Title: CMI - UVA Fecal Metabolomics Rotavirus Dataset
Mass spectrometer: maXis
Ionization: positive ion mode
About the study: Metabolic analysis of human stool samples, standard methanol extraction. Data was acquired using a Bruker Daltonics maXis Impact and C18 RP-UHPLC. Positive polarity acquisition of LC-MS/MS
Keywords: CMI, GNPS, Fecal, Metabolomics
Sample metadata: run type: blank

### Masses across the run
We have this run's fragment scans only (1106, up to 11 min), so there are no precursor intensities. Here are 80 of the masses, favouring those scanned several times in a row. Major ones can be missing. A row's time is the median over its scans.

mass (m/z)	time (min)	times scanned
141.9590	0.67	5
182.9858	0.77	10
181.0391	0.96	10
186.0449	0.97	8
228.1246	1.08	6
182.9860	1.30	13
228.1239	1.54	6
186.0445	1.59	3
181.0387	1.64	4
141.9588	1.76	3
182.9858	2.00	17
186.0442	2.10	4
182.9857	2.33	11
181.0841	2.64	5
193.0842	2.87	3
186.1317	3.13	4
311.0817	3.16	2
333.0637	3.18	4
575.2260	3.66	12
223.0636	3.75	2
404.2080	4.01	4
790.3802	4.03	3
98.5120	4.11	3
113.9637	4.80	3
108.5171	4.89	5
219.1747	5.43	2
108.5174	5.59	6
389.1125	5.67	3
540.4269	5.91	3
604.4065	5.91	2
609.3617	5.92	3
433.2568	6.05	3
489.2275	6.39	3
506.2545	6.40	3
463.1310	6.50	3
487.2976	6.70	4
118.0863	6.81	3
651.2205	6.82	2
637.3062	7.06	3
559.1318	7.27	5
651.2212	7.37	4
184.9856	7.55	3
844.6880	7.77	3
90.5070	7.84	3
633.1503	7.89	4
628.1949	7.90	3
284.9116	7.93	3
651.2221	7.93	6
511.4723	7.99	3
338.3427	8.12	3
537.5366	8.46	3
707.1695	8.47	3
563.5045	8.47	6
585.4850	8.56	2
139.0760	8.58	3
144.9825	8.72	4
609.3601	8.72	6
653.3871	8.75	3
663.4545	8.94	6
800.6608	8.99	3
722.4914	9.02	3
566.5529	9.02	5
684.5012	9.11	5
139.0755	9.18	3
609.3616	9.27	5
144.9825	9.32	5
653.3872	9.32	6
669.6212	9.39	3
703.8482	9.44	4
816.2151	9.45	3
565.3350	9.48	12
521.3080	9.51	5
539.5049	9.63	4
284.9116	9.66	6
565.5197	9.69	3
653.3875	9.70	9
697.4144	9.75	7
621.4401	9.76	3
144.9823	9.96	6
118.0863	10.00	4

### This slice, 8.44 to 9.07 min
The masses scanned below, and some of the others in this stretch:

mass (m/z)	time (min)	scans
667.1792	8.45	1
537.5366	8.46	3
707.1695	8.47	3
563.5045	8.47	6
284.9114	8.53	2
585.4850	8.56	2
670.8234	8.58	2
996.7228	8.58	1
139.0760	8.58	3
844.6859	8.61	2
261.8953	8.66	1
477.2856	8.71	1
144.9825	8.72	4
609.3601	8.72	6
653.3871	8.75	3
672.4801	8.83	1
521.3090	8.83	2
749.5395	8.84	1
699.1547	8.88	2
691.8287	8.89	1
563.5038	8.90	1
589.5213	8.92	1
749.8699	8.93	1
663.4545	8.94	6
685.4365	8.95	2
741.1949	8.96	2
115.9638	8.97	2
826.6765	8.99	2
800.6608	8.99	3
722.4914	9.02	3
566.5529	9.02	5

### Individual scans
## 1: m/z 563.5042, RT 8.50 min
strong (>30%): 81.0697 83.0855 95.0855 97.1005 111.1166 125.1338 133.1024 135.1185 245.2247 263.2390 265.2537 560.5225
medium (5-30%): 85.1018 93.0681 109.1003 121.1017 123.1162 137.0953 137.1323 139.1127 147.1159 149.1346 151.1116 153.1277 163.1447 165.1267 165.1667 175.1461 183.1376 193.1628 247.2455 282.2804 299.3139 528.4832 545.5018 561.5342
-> Ion formula C36H67O4+; adduct and structure open. Likely class: Fatty Acyls.
Annotated peaks: 81.0697: C6H9+; 83.0855: C6H11+; 85.1018: C6H13+; 95.0855: C7H11+; 97.1005: C7H13+; 111.1166: C8H15+; 121.1017: C9H13+; 123.1162: C9H15+; 125.1338: C9H17+; 133.1024: C10H13+; 137.1323: C10H17+; 139.1127: C9H15O+; 151.1116: C10H15O+; 153.1277: C10H17O+; 183.1376: C11H19O2+; 263.2390: C18H31O+; 265.2537: C18H33O+

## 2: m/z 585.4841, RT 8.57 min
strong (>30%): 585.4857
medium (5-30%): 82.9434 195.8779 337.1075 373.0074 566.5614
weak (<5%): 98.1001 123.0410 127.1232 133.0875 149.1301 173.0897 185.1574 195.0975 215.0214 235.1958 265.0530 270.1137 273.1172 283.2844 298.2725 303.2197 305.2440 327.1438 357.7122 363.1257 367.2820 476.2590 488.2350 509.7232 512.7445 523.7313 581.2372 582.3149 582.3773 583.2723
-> Ion formula probably C36H66NaO4+. Another ion of the same compound would help confirm this.

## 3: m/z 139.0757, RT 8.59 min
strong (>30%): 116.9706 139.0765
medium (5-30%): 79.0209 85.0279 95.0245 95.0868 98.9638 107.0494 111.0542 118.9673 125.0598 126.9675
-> Likely formula C8H10O2 ([M+H]+, ion C8H11O2+).

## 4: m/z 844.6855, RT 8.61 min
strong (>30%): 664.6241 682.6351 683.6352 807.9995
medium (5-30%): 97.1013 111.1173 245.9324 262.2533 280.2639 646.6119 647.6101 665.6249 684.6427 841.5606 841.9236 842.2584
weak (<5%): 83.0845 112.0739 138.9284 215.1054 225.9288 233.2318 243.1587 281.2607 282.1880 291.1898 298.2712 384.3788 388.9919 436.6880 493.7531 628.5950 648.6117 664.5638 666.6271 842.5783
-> Likely formula C48H93NO10 ([M+H]+, ion C48H94NO10+).
Annotated peaks: 97.1013: C7H13+; 111.1173: C8H15+; 243.1587: C13H23O4+; 262.2533: C18H32N+; 280.2639: C18H34NO+; 646.6119: C42H80NO3+; 664.6241: C42H82NO4+; 665.6249: C46H81O2+; 682.6351: C42H84NO5+; 683.6352: C46H83O3+; 684.6427: C46H84O3+•

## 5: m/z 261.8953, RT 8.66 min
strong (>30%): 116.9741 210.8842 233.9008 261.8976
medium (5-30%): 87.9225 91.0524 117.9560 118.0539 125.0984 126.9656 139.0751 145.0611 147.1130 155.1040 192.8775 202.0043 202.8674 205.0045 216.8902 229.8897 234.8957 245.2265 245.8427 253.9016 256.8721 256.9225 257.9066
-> Likely inorganic or metal-containing ion.

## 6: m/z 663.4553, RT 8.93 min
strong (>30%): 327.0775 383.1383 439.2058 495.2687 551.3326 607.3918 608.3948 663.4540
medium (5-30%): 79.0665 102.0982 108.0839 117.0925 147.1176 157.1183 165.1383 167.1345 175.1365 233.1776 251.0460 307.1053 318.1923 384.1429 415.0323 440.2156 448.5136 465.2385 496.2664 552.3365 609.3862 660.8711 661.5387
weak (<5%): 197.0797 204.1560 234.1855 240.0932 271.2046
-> [M+H]+ of C42H63O4P, probably Tris(2,4-di-tert-butylphenyl)phosphate, CC(C)(C)c1ccc(OP(=O)(Oc2ccc(C(C)(C)C)cc2C(C)(C)C)Oc2ccc(C(C)(C)C)cc2C(C)(C)C)c(C(C)(C)C)c1. Likely class: Organic phosphoric acids and derivatives.
Possible structures for C42H63O4P [M+H]+ (probability): Tris(2,4-di-tert-butylphenyl)phosphate, CC(C)(C)c1ccc(OP(=O)(Oc2ccc(C(C)(C)C)cc2C(C)(C)C)Oc2ccc(C(C)(C)C)cc2C(C)(C)C)c(C(C)(C)C)c1 0.79; other 0.21
Annotated peaks: 147.1176: C11H15+; 327.0775: C18H16O4P+; 439.2058: C26H32O4P+; 495.2687: C30H40O4P+; 551.3326: C34H48O4P+; 607.3918: C38H56O4P+ loss of C4H8; 663.4540: C42H64O4P+ precursor

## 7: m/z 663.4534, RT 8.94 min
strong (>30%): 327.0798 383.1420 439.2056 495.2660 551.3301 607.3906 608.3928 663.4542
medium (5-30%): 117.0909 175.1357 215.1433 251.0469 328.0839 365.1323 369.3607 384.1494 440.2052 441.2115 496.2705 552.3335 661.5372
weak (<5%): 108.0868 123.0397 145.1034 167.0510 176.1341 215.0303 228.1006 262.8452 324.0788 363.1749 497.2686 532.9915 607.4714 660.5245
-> Level 3: C42H63O4P | [M+H]+ | Tris(2,4-di-tert-butylphenyl)phosphate or isomer | CC(C)(C)c1ccc(OP(=O)(Oc2ccc(C(C)(C)C)cc2C(C)(C)C)Oc2ccc(C(C)(C)C)cc2C(C)(C)C)c(C(C)(C)C)c1. Belongs to Organic acids and derivatives / Organic phosphoric acids and derivatives.
Annotated peaks: 383.1420: C22H24O4P+; 384.1494: C22H25O4P+•; 439.2056: C26H32O4P+; 495.2660: C30H40O4P+; 551.3301: C34H48O4P+; 607.3906: C38H56O4P+ loss of C4H8; 663.4542: C42H64O4P+ precursor

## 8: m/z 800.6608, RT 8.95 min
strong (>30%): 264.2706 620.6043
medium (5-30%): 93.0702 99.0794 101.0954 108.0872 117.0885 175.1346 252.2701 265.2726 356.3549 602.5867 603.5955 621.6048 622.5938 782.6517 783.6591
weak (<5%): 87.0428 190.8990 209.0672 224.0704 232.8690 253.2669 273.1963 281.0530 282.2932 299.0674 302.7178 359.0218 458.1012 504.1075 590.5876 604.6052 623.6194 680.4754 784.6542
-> Likely formula C46H89NO9 ([M+H]+, ion C46H90NO9+).
Annotated peaks: 93.0702: C7H9+; 101.0954: C6H13O+; 252.2701: C17H34N+; 264.2706: C18H34N+; 356.3549: C22H46NO2+; 602.5867: C40H76NO2+; 604.6052: C40H78NO2+; 622.5938: C43H76NO+; 782.6517: C46H88NO8+ loss of H2O

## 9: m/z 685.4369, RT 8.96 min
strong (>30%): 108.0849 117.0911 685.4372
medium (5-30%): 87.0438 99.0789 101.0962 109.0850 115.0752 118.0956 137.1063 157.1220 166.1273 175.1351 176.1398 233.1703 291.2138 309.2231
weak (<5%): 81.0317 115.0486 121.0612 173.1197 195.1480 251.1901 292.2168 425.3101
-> Appears at about the same time as scan 6, and the two masses fit one molecule, C42H63O4P, as [M+H]+ there and [M+Na]+ here. The ion is then C42H63NaO4P+.

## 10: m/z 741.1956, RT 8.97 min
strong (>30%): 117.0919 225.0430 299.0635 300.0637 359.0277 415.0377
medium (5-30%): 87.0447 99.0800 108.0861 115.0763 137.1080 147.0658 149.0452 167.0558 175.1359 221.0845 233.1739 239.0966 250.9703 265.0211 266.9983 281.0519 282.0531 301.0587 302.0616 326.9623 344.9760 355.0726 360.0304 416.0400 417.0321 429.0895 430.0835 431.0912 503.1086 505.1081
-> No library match. Formula: undetermined. By mass alone: 137.1080 C8H13N2+, 117.0919 C6H13O2+, 115.0763 C6H11O2+, 87.0447 C4H7O2+.

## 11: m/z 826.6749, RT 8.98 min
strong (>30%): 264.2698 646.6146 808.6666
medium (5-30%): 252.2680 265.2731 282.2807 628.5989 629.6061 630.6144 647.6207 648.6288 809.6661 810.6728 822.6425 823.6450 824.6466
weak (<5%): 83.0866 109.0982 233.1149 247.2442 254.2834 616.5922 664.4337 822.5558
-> Lipid HexCer 42:2;O3 (C48H91NO9, [M+H]+); chains and positions are not fixed.
Annotated peaks: 252.2680: C17H34N+; 264.2698: C18H34N+; 282.2807: C18H36NO+; 646.6146: C42H80NO3+; 648.6288: C42H82NO3+; 808.6666: C48H90NO8+ loss of H2O

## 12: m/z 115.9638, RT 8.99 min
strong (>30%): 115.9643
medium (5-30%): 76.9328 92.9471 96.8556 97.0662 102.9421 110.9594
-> Likely inorganic or metal-containing ion.

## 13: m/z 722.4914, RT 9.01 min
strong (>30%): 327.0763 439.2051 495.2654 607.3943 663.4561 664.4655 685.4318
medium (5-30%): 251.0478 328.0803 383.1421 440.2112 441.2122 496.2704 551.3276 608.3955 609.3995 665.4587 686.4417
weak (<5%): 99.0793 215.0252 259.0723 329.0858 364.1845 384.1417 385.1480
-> Ion formula probably C44H69NO5P+.
Annotated peaks: 251.0478: C12H12O4P+; 439.2051: C26H32O4P+; 495.2654: C30H40O4P+; 551.3276: C34H48O4P+; 607.3943: C38H56O4P+; 663.4561: C42H64O4P+ loss of C2H5NO; 664.4655: C42H65O4P+•

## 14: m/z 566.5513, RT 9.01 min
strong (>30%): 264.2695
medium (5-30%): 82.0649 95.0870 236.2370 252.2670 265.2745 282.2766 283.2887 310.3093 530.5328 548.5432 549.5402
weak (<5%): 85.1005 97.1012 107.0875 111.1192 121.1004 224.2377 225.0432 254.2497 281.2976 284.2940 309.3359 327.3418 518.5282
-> Tentatively the lipid Cer 36:1;O2 (C36H71NO3, [M+H]+). This scan alone may not settle the call.
Annotated peaks: 82.0649: C5H8N+; 236.2370: C16H30N+; 254.2497: C16H32NO+; 264.2695: C18H34N+; 530.5328: C36H68NO+ loss of 2 H2O; 548.5432: C36H70NO2+ loss of H2O

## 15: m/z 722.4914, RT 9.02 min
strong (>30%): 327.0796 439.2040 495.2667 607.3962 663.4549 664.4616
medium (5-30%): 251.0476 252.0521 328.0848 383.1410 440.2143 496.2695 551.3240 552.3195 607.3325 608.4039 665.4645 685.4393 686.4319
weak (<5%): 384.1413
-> Ion formula probably C44H69NO5P+.
Annotated peaks: 251.0476: C12H12O4P+; 383.1410: C22H24O4P+; 439.2040: C26H32O4P+; 440.2143: C26H33O4P+•; 495.2667: C30H40O4P+; 663.4549: C42H64O4P+ loss of C2H5NO; 664.4616: C42H65O4P+•

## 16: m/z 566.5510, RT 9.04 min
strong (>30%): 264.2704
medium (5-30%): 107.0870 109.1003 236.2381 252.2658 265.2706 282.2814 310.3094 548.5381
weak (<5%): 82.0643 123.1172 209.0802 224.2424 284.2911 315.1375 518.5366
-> Cer 18:1;O2/18:0, C36H71NO3, [M+H]+; ceramide by its class-specific fragments. Double-bond positions are not determined.
Annotated peaks: 123.1172: C9H15+; 236.2381: C16H30N+; 264.2704: C18H34N+; 282.2814: C18H36NO+

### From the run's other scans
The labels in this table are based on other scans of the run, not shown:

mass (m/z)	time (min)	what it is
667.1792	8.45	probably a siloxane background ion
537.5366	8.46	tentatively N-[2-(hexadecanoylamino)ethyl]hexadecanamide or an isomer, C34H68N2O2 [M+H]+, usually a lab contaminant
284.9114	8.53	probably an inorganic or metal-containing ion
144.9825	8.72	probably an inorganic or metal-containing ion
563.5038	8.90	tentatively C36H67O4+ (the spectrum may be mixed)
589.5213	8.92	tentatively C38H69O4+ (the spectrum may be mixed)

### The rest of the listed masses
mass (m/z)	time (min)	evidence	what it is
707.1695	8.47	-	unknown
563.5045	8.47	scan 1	C36H67O4+
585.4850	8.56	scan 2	tentatively C36H66NaO4+
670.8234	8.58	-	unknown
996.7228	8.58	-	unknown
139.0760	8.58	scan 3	probably C8H10O2 [M+H]+
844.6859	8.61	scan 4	probably C48H93NO10 [M+H]+
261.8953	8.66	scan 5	probably an inorganic or metal-containing ion
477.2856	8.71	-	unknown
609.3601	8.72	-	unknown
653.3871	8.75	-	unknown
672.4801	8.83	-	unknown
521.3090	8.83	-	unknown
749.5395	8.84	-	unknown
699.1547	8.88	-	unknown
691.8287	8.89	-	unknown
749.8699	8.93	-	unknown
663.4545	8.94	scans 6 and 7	likely Tris(2,4-di-tert-butylphenyl)phosphate, C42H63O4P [M+H]+, usually a lab contaminant
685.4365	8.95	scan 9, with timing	probably [M+Na]+ of the molecule that gives 663.4545 (likely Tris(2,4-di-tert-butylphenyl)phosphate), usually a lab contaminant
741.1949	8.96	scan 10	unknown
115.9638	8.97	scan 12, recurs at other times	probably an inorganic or metal-containing ion (perhaps background, or a peak's tail)
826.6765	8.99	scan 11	HexCer 42:2;O3, C48H91NO9 [M+H]+
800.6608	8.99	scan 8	probably C46H89NO9 [M+H]+
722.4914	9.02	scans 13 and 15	tentatively C44H69NO5P+
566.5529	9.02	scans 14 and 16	Cer 18:1;O2/18:0, C36H71NO3 [M+H]+

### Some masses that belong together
- At 8.94 min, 2 masses probably come from one molecule, likely Tris(2,4-di-tert-butylphenyl)phosphate (C42H63O4P), usually a lab contaminant: 663.4545 [M+H]+ and 685.4365 [M+Na]+.